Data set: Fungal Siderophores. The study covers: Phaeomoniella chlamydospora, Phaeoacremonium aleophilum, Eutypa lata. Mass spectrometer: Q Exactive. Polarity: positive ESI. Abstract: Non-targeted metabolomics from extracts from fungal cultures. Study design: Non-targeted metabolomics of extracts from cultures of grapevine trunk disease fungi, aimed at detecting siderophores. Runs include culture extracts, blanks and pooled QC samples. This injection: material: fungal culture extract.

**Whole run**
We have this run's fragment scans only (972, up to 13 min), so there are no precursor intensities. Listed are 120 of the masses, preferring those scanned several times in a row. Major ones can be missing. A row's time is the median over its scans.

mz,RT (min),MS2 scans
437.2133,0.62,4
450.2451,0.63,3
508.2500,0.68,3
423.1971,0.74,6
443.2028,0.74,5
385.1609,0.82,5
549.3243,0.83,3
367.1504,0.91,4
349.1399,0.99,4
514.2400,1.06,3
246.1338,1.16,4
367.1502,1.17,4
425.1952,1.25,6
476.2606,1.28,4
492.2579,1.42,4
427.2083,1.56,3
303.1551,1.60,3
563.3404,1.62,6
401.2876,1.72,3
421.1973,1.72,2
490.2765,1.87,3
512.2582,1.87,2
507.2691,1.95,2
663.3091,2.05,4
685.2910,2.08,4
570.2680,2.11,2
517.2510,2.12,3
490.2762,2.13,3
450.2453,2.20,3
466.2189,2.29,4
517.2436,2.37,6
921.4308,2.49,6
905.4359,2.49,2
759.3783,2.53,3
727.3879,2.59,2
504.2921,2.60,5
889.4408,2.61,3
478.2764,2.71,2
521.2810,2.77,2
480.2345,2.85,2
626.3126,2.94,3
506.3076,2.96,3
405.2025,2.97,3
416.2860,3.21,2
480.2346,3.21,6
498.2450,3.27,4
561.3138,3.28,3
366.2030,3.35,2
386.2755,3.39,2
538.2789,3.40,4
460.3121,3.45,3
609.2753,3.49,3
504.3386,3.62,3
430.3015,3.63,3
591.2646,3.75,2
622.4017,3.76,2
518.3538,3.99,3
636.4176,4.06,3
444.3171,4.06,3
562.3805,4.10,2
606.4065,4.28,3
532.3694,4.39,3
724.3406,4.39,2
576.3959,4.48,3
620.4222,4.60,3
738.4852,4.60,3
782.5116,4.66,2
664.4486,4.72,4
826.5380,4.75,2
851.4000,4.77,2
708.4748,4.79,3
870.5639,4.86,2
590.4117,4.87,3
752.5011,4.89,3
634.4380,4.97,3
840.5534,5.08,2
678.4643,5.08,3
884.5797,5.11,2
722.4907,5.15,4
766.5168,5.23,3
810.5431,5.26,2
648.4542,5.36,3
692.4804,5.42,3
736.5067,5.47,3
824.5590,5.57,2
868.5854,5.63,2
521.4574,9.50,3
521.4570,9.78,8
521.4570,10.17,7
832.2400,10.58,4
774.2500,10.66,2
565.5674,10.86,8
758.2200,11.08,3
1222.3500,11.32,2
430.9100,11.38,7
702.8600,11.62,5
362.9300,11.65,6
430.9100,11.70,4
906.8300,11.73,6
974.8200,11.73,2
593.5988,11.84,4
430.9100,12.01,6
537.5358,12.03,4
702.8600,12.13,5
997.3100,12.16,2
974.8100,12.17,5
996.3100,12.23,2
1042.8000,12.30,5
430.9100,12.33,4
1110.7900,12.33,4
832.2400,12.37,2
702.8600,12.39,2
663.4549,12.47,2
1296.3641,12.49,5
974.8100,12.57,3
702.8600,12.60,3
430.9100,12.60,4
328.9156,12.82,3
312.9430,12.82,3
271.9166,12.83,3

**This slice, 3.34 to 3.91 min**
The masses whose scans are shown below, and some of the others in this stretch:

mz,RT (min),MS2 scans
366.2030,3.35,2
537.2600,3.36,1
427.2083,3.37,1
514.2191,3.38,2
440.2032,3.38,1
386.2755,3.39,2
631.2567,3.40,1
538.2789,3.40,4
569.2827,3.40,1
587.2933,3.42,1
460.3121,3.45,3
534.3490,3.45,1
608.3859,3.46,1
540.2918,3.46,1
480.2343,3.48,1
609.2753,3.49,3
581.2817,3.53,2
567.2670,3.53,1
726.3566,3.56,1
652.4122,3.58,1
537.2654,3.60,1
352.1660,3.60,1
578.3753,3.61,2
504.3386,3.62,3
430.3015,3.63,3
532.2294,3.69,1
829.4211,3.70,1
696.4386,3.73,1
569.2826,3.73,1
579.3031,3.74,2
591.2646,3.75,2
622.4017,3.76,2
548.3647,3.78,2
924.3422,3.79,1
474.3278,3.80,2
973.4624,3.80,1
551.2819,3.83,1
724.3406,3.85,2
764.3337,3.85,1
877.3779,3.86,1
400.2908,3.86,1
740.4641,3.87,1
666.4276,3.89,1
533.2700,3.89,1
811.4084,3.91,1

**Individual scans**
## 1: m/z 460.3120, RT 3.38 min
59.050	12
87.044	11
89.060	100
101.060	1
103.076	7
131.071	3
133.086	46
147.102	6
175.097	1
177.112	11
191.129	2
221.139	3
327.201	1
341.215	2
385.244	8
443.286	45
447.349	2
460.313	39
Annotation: Ion C20H46NO10+, likely [M+NH4]+ of C20H42O10; structure open. Estimated probability 0.99. Class: Organooxygen compounds.
Possible structures for C20H42O10 [M+NH4]+ (probability):
- CC(O)COC(C)COCCOCCOCCOCCOCCOCCOCCO (in silico): 0.09
- CC(CO)OCC(C)OCCOCCOCCOCCOCCOCCOCCO (in silico): 0.06
- not listed: 0.85
Peak assignments:
- 460.313 C20H46NO10+ precursor
- 443.286 C20H43O10+ (NH3 lost)
- 385.244 C17H37O9+ (C3H9NO lost)
- 177.112 C8H17O4+
- 147.102 C7H15O3+
- 133.086 C6H13O3+
- 103.076 C5H11O2+
- 89.060 C4H9O2+
- 87.044 C4H7O2+
- 59.050 C3H7O+

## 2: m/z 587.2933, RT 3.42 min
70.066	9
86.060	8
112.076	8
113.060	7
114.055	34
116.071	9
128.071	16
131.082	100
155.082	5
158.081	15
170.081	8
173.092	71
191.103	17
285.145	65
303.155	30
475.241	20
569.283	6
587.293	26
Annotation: Ion C26H43N4O11+, likely [M+H]+ of C26H42N4O11; structure open. A better scan would help confirm this. Estimated probability 0.89.
Possible structures for C26H42N4O11 [M+H]+ (probability):
- CC(=O)NC(CCCN(O)C(=O)C=C(C)CCOC(=O)C(CCCN(O)C(=O)C=C(C)CCO)NC(C)=O)C(=O)O (in silico): 0.18
- not listed: 0.82
Peak assignments:
- 587.293 C26H43N4O11+ precursor
- 569.283 C26H41N4O10+ (H2O lost)
- 303.155 C13H23N2O6+
- 285.145 C13H21N2O5+
- 191.103 C7H15N2O4+
- 173.092 C7H13N2O3+
- 170.081 C8H12NO3+
- 158.081 C7H12NO3+
- 155.082 C7H11N2O2+
- 131.082 C5H11N2O2+
- 128.071 C6H10NO2+
- 116.071 C5H10NO2+
- 114.055 C5H8NO2+
- 113.060 C6H9O2+
- 112.076 C6H10NO+
- 86.060 C4H8NO+
- 70.066 C4H8N+

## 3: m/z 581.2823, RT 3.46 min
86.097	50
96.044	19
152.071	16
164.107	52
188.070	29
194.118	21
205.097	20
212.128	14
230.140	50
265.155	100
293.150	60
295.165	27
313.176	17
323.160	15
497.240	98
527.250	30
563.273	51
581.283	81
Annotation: Tentative formulas, best first: C27H41N4O10+, score 0.21. Losses from the precursor: H2O to 563.273, 3 H2O to 527.250. By mass alone: 86.097 C5H12N+. Often a marker: 86.097 (leucine or isoleucine immonium); isomers are possible.

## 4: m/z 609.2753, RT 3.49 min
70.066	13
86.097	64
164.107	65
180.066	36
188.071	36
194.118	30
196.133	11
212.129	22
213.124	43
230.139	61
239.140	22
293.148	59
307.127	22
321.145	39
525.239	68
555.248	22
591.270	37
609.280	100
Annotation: Appears at about the same time as scan 2, and the two masses fit one molecule, C26H42N4O11, as [M+H]+ there and [M+Na]+ here. That would make the ion C26H42N4NaO11+.
Possible structures for C26H42N4O11 [M+Na]+ (probability):
- CC(=O)NC(CCCN(O)C(=O)C=C(C)CCOC(=O)C(CCCN(O)C(=O)C=C(C)CCO)NC(C)=O)C(=O)O (in silico): 0.16
- not listed: 0.84
Peak assignments:
- 609.280 C26H42N4NaO11+ precursor
- 591.270 C26H40N4NaO10+ (H2O lost)
- 212.129 C11H18NO3+
- 196.133 C11H18NO2+
- 194.118 C11H16NO2+
- 188.071 C11H10NO2+
- 180.066 C9H10NO3+
- 164.107 C10H14NO+
- 86.097 C5H12N+
- 70.066 C4H8N+

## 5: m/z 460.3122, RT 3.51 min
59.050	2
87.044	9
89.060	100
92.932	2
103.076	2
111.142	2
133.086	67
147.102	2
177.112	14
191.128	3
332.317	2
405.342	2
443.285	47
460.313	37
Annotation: Ion C20H46NO10+, likely [M+NH4]+ of C20H42O10; structure open. Estimated probability 0.95. Class: Organooxygen compounds.
Possible structures for C20H42O10 [M+NH4]+ (probability):
- OCCOCCOCCOCCOCCCCOCCOCCOCCOCCO: 0.48
- PEG-10EO, CCOCCOCCOCCOCCOCCOCCOCCOCCOCCO: 0.08
- not listed: 0.44
Peak assignments:
- 460.313 C20H46NO10+ precursor
- 443.285 C20H43O10+ (NH3 lost)
- 177.112 C8H17O4+
- 133.086 C6H13O3+
- 89.060 C4H9O2+
- 87.044 C4H7O2+

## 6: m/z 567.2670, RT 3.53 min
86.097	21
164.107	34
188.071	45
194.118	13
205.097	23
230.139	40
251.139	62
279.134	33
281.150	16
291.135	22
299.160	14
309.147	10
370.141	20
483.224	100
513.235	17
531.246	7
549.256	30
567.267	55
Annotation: Tentative formulas, best first: C31H39N2O8+, score 0.14. Losses from the precursor: H2O to 549.256, 3 H2O to 513.235. By mass alone: 86.097 C5H12N+. Often a marker: 86.097 (leucine or isoleucine immonium); isomers are possible.

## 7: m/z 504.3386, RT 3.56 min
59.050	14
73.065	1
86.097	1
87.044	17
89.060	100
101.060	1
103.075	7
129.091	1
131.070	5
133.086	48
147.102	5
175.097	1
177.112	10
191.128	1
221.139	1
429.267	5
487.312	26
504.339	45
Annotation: Ion C22H50NO11+, likely [M+NH4]+ of C22H46O11; structure open. Estimated probability 0.99. Class: Organooxygen compounds.
Possible structures for C22H46O11 [M+NH4]+ (probability):
- CC(O)COC(C)COCCOCCOCCOCCOCCOCCOCCOCCO (in silico): 0.08
- COCCOCCOCCOCCOCCOCCOCCOCCOCCOCCOC: 0.08
- COCCOCCOCCOCCOCCOCCOCCOCCOCCOCCCO: 0.03
- not listed: 0.81
Peak assignments:
- 504.339 C22H50NO11+ precursor
- 487.312 C22H47O11+ (NH3 lost)
- 429.267 C19H41O10+ (C3H9NO lost)
- 177.112 C8H17O4+
- 147.102 C7H15O3+
- 133.086 C6H13O3+
- 131.070 C6H11O3+
- 103.075 C5H11O2+
- 89.060 C4H9O2+
- 87.044 C4H7O2+
- 59.050 C3H7O+

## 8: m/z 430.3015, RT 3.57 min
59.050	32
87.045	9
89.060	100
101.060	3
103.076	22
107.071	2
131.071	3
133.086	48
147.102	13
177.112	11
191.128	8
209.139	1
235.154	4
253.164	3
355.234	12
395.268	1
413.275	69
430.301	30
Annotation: Ion C19H44NO9+, likely [M+NH4]+ of C19H40O9; structure open. Estimated probability 0.98. Class: Organooxygen compounds.
Peak assignments:
- 430.301 C19H44NO9+ precursor
- 413.275 C19H41O9+ (NH3 lost)
- 355.234 C16H35O8+ (C3H9NO lost)
- 191.128 C9H19O4+
- 177.112 C8H17O4+
- 147.102 C7H15O3+
- 133.086 C6H13O3+
- 103.076 C5H11O2+
- 89.060 C4H9O2+
- 87.045 C4H7O2+
- 59.050 C3H7O+

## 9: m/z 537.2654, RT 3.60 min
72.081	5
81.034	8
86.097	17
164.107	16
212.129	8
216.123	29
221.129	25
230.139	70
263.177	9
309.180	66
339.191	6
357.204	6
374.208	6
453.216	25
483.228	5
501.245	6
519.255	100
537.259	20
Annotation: Tentative formulas, best first: C23H41N2O12+, score 0.40. Losses from the precursor: H2O to 519.255. By mass alone: 86.097 C5H12N+, 72.081 C4H10N+. Often a marker: 86.097 (leucine or isoleucine immonium); isomers are possible.

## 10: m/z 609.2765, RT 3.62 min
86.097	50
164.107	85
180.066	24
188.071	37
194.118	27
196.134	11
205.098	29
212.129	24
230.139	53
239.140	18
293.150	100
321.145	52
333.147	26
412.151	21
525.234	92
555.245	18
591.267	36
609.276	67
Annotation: This mass peaks at the same time as that of scan 2, and together they fit one molecule, C26H42N4O11, as [M+H]+ there and [M+Na]+ here. That would make the ion C26H42N4NaO11+.
Possible structures for C26H42N4O11 [M+Na]+ (probability):
- CC(=O)NC(CCCN(O)C(=O)C=C(C)CCOC(=O)C(CCCN(O)C(=O)C=C(C)CCO)NC(C)=O)C(=O)O (in silico): 0.16
- not listed: 0.84
Peak assignments:
- 609.276 C26H42N4NaO11+ precursor
- 591.267 C26H40N4NaO10+ (H2O lost)
- 212.129 C11H18NO3+
- 196.134 C11H18NO2+
- 194.118 C11H16NO2+
- 188.071 C11H10NO2+
- 180.066 C9H10NO3+
- 164.107 C10H14NO+
- 86.097 C5H12N+

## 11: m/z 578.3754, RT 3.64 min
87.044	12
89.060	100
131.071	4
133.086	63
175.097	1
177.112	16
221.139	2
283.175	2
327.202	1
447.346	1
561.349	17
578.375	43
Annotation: Ion C25H56NO13+, likely [M+NH4]+ of C25H52O13; structure open. Estimated probability 1.00. Class: Organooxygen compounds.
Peak assignments:
- 578.375 C25H56NO13+ precursor
- 561.349 C25H53O13+ (NH3 lost)
- 177.112 C8H17O4+
- 133.086 C6H13O3+
- 131.071 C6H11O3+
- 89.060 C4H9O2+
- 87.044 C4H7O2+

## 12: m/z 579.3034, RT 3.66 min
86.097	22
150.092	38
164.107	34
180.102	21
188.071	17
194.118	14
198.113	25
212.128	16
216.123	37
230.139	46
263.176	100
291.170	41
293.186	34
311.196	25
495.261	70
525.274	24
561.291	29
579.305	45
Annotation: Ion C28H43N4O9+, likely [M+H]+ of C28H42N4O9; structure open. Estimated probability 0.94. Class: Carboxylic acids and derivatives.
Peak assignments:
- 579.305 C28H43N4O9+ precursor
- 561.291 C28H41N4O8+ (H2O lost)
- 525.274 C28H37N4O6+ (3 H2O lost)
- 311.196 C16H27N2O4+
- 293.186 C16H25N2O3+
- 291.170 C16H23N2O3+
- 263.176 C15H23N2O2+
- 230.139 C11H20NO4+
- 216.123 C10H18NO4+
- 212.128 C11H18NO3+
- 198.113 C10H16NO3+
- 194.118 C11H16NO2+
- 188.071 C11H10NO2+
- 180.102 C10H14NO2+
- 164.107 C10H14NO+
- 150.092 C9H12NO+
- 86.097 C5H12N+

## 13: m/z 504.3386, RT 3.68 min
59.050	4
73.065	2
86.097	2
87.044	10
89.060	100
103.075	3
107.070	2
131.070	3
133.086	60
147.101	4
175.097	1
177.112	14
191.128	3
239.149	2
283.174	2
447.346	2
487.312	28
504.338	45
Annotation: Ion C22H50NO11+, likely [M+NH4]+ of C22H46O11; structure open. Estimated probability 0.99. Class: Organooxygen compounds.
Possible structures for C22H46O11 [M+NH4]+ (probability):
- CC(O)COC(C)COCCOCCOCCOCCOCCOCCOCCOCCO (in silico): 0.08
- COCCOCCOCCOCCOCCOCCOCCOCCOCCOCCOC: 0.08
- COCCOCCOCCOCCOCCOCCOCCOCCOCCOCCCO: 0.03
- not listed: 0.81
Peak assignments:
- 504.338 C22H50NO11+ precursor
- 487.312 C22H47O11+ (NH3 lost)
- 177.112 C8H17O4+
- 147.101 C7H15O3+
- 133.086 C6H13O3+
- 89.060 C4H9O2+
- 87.044 C4H7O2+
- 59.050 C3H7O+

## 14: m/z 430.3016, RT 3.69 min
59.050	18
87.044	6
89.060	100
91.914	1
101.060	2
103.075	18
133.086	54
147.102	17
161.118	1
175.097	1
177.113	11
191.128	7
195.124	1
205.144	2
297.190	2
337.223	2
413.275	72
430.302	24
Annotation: Ion C19H44NO9+, likely [M+NH4]+ of C19H40O9; structure open. Estimated probability 0.98. Class: Organooxygen compounds.
Peak assignments:
- 430.302 C19H44NO9+ precursor
- 413.275 C19H41O9+ (NH3 lost)
- 191.128 C9H19O4+
- 177.113 C8H17O4+
- 147.102 C7H15O3+
- 133.086 C6H13O3+
- 103.075 C5H11O2+
- 89.060 C4H9O2+
- 87.044 C4H7O2+
- 59.050 C3H7O+

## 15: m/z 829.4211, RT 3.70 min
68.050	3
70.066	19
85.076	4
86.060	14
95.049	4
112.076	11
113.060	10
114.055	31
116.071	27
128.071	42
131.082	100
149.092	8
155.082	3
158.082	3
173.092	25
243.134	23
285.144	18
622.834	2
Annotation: By mass alone: 116.071 C5H10NO2+, 86.060 C4H8NO+, 70.066 C4H8N+. Often a marker: 70.066 (proline immonium); isomers are possible.

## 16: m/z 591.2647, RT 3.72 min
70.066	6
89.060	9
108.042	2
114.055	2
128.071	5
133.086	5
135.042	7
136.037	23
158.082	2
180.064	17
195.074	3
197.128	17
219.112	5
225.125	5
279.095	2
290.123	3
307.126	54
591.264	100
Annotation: By mass alone: 89.060 C4H9O2+, 70.066 C4H8N+. Often a marker: 89.060 (polyethylene glycol unit); isomers are possible.

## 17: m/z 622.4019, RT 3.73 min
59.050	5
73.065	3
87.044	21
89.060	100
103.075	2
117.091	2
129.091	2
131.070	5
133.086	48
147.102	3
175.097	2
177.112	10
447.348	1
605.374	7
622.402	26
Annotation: Ion C27H60NO14+, likely [M+NH4]+ of C27H56O14; structure open. Estimated probability 0.95. Class: Organooxygen compounds.
Peak assignments:
- 622.402 C27H60NO14+ precursor
- 605.374 C27H57O14+ (NH3 lost)
- 177.112 C8H17O4+
- 133.086 C6H13O3+
- 131.070 C6H11O3+
- 89.060 C4H9O2+
- 87.044 C4H7O2+
- 59.050 C3H7O+

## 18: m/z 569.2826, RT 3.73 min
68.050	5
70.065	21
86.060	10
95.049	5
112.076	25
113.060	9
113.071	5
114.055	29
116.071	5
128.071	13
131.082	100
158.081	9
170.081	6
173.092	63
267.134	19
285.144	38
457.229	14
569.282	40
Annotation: Tentative formulas, best first: C26H41N4O10+, score 0.12; C31H41N2O8+, score 0.08. By mass alone: 116.071 C5H10NO2+, 86.060 C4H8NO+, 70.065 C4H8N+. Often a marker: 70.065 (proline immonium); isomers are possible.

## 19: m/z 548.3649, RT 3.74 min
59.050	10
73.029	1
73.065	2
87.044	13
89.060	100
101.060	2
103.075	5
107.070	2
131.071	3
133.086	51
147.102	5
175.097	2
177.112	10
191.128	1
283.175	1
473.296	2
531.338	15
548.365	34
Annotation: Ion C24H54NO12+, likely [M+NH4]+ of C24H50O12; structure open. Estimated probability 0.92. Class: Organooxygen compounds.
Possible structures for C24H50O12 [M+NH4]+ (probability):
- CCOCCOCCOCCOCCOCCOCCOCCOCCOCCOCCOCCO (in silico): 0.13
- not listed: 0.87
Peak assignments:
- 548.365 C24H54NO12+ precursor
- 531.338 C24H51O12+ (NH3 lost)
- 177.112 C8H17O4+
- 147.102 C7H15O3+
- 133.086 C6H13O3+
- 103.075 C5H11O2+
- 89.060 C4H9O2+
- 87.044 C4H7O2+
- 59.050 C3H7O+

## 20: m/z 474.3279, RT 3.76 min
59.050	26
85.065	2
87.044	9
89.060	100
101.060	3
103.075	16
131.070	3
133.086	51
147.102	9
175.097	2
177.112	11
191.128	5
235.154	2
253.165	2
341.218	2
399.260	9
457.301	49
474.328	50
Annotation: Ion C21H48NO10+, likely [M+NH4]+ of C21H44O10; structure open. Estimated probability 0.97. Class: Organooxygen compounds.
Possible structures for C21H44O10 [M+NH4]+ (probability):
- CCOCCOCCOCCOCCOCCOCCOCCOCCOCCOC: 0.12
- not listed: 0.88
Peak assignments:
- 474.328 C21H48NO10+ precursor
- 457.301 C21H45O10+ (NH3 lost)
- 399.260 C18H39O9+ (C3H9NO lost)
- 191.128 C9H19O4+
- 177.112 C8H17O4+
- 147.102 C7H15O3+
- 133.086 C6H13O3+
- 103.075 C5H11O2+
- 89.060 C4H9O2+
- 87.044 C4H7O2+
- 59.050 C3H7O+

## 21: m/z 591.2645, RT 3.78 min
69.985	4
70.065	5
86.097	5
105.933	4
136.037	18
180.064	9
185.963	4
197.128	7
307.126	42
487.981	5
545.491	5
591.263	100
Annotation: By mass alone: 86.097 C5H12N+, 70.065 C4H8N+.

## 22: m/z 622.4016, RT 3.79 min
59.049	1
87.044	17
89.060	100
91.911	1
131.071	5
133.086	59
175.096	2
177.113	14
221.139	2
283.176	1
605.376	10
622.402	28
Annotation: Ion C27H60NO14+, likely [M+NH4]+ of C27H56O14; structure open. Estimated probability 0.95. Class: Organooxygen compounds.
Peak assignments:
- 622.402 C27H60NO14+ precursor
- 605.376 C27H57O14+ (NH3 lost)
- 177.113 C8H17O4+
- 133.086 C6H13O3+
- 131.071 C6H11O3+
- 89.060 C4H9O2+
- 87.044 C4H7O2+

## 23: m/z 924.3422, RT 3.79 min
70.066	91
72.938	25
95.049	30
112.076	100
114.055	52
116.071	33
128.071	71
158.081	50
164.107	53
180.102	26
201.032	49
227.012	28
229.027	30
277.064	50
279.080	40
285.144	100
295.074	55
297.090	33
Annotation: By mass alone: 116.071 C5H10NO2+, 114.055 C5H8NO2+, 70.066 C4H8N+. Often a marker: 70.066 (proline immonium); isomers are possible.

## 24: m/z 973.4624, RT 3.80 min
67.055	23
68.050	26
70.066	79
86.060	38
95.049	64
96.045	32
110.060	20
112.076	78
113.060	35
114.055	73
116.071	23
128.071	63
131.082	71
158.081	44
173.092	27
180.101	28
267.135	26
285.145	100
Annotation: By mass alone: 116.071 C5H10NO2+, 114.055 C5H8NO2+, 86.060 C4H8NO+, 70.066 C4H8N+, 68.050 C4H6N+, 67.055 C5H7+. Often a marker: 70.066 (proline immonium); isomers are possible.

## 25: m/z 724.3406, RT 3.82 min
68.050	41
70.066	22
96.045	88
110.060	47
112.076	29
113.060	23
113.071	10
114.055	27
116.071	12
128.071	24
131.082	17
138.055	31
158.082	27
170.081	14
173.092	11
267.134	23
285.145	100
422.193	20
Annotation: By mass alone: 116.071 C5H10NO2+, 114.055 C5H8NO2+, 113.071 C5H9N2O+, 70.066 C4H8N+, 68.050 C4H6N+. Often a marker: 70.066 (proline immonium); isomers are possible.

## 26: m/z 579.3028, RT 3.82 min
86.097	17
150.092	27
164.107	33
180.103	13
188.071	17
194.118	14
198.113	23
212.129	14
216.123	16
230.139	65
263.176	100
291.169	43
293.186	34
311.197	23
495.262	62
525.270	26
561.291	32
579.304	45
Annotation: Ion C28H43N4O9+, likely [M+H]+ of C28H42N4O9; structure open. Estimated probability 0.94. Class: Carboxylic acids and derivatives.
Peak assignments:
- 579.304 C28H43N4O9+ precursor
- 561.291 C28H41N4O8+ (H2O lost)
- 525.270 C28H37N4O6+ (3 H2O lost)
- 311.197 C16H27N2O4+
- 293.186 C16H25N2O3+
- 263.176 C15H23N2O2+
- 230.139 C11H20NO4+
- 216.123 C10H18NO4+
- 212.129 C11H18NO3+
- 198.113 C10H16NO3+
- 194.118 C11H16NO2+
- 188.071 C11H10NO2+
- 180.103 C10H14NO2+
- 164.107 C10H14NO+
- 150.092 C9H12NO+
- 86.097 C5H12N+

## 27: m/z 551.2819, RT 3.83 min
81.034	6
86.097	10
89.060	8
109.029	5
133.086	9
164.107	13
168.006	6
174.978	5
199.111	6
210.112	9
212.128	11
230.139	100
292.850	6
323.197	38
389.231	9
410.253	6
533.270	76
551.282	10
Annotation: Tentative formulas, best first: C24H43N2O12+, score 0.35. Losses from the precursor: H2O to 533.270. By mass alone: 89.060 C4H9O2+, 86.097 C5H12N+.

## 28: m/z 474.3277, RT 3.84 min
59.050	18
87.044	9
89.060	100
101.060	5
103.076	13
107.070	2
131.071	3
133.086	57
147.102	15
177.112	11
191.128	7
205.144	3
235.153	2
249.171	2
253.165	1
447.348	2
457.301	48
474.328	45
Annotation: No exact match. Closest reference: undecaethylene glycol, OCCOCCOCCOCCOCCOCCOCCOCCOCCOCCOCCO ([M+NH4]+ 520.3328), shifted by -46.0055 (-CH2O2). 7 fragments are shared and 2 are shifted. Likely C21H44O10, observed as [M+NH4]+. The link is tentative.
Peak assignments:
- 474.328 C21H48NO10+ precursor
- 457.301 C21H45O10+ (NH3 lost)
- 177.112 C8H17O4+
- 133.086 C6H13O3+
- 131.071 C6H11O3+
- 89.060 C4H9O2+
- 87.044 C4H7O2+

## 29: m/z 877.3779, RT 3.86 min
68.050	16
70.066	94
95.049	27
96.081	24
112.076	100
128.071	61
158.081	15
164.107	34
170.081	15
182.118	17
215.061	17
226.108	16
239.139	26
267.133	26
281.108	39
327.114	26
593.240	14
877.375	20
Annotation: By mass alone: 96.081 C6H10N+, 70.066 C4H8N+, 68.050 C4H6N+. Often a marker: 70.066 (proline immonium); isomers are possible.

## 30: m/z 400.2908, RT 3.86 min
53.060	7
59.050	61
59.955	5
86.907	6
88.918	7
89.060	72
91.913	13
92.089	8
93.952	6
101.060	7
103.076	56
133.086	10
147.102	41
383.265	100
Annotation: Ion C18H42NO8+, likely [M+NH4]+ of C18H38O8; structure open. Estimated probability 0.95. Class: Organooxygen compounds.
Peak assignments:
- 383.265 C18H39O8+ (NH3 lost)
- 147.102 C7H15O3+
- 133.086 C6H13O3+
- 103.076 C5H11O2+
- 101.060 C5H9O2+
- 89.060 C4H9O2+
- 59.050 C3H7O+

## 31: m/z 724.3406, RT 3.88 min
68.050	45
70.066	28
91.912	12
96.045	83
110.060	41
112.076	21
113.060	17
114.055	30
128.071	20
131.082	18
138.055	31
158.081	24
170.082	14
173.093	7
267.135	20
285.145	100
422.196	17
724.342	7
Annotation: By mass alone: 114.055 C5H8NO2+, 70.066 C4H8N+, 68.050 C4H6N+. Often a marker: 70.066 (proline immonium); isomers are possible.

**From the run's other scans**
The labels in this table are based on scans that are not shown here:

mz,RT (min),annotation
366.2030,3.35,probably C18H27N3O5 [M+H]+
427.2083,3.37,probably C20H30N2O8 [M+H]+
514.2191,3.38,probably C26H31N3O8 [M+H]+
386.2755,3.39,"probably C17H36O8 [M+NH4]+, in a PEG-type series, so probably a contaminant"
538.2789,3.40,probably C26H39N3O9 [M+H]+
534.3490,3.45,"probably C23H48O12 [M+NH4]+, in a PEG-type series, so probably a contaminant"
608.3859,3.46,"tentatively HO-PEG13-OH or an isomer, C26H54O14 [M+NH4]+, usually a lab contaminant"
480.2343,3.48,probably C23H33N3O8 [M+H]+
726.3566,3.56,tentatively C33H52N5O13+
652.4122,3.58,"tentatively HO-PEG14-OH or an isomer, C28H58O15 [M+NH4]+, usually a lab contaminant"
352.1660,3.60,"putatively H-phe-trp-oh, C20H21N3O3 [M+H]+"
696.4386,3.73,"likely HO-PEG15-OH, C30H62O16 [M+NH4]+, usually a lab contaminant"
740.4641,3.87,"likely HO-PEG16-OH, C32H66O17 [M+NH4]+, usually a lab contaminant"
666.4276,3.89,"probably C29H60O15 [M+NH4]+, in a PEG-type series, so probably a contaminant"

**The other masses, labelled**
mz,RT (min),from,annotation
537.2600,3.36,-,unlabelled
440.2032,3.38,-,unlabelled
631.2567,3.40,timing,probably [M+2Na-H]+ of the molecule that gives 587.2933 (C26H42N4O11)
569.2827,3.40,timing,probably [M+H-H2O]+ of the molecule that gives 587.2933 (C26H42N4O11)
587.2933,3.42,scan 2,probably C26H42N4O11 [M+H]+
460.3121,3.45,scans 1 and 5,"probably C20H42O10 [M+NH4]+, in a PEG-type series, so probably a contaminant"
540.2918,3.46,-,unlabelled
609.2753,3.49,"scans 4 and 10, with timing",probably [M+Na]+ of the molecule that gives 587.2933 (C26H42N4O11)
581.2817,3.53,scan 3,unlabelled
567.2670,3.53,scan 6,unlabelled
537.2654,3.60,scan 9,unlabelled
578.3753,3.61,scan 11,"probably C25H52O13 [M+NH4]+, in a PEG-type series, so probably a contaminant"
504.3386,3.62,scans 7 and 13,"probably C22H46O11 [M+NH4]+, in a PEG-type series, so probably a contaminant"
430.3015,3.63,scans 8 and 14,"probably C19H40O9 [M+NH4]+, in a PEG-type series, so probably a contaminant"
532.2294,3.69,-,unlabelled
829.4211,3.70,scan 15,unlabelled
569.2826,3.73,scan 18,unlabelled
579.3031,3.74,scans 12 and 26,probably C28H42N4O9 [M+H]+
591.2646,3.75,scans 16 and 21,unlabelled
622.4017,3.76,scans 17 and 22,"probably C27H56O14 [M+NH4]+, in a PEG-type series, so probably a contaminant"
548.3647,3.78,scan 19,"probably C24H50O12 [M+NH4]+, in a PEG-type series, so probably a contaminant"
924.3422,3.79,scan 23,unlabelled
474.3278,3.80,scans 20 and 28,"probably C21H44O10 [M+NH4]+, in a PEG-type series, so probably a contaminant"
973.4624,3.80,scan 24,unlabelled
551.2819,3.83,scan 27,unlabelled
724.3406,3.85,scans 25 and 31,unlabelled
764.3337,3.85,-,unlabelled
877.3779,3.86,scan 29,unlabelled
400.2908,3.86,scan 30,"probably C18H38O8 [M+NH4]+, in a PEG-type series, so probably a contaminant"
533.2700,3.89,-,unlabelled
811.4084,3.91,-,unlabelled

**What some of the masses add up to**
- At 3.42 min, 4 masses probably come from one molecule, C26H42N4O11: 587.2933 [M+H]+, 609.2753 [M+Na]+, 569.2827 [M+H-H2O]+ and 631.2567 [M+2Na-H]+.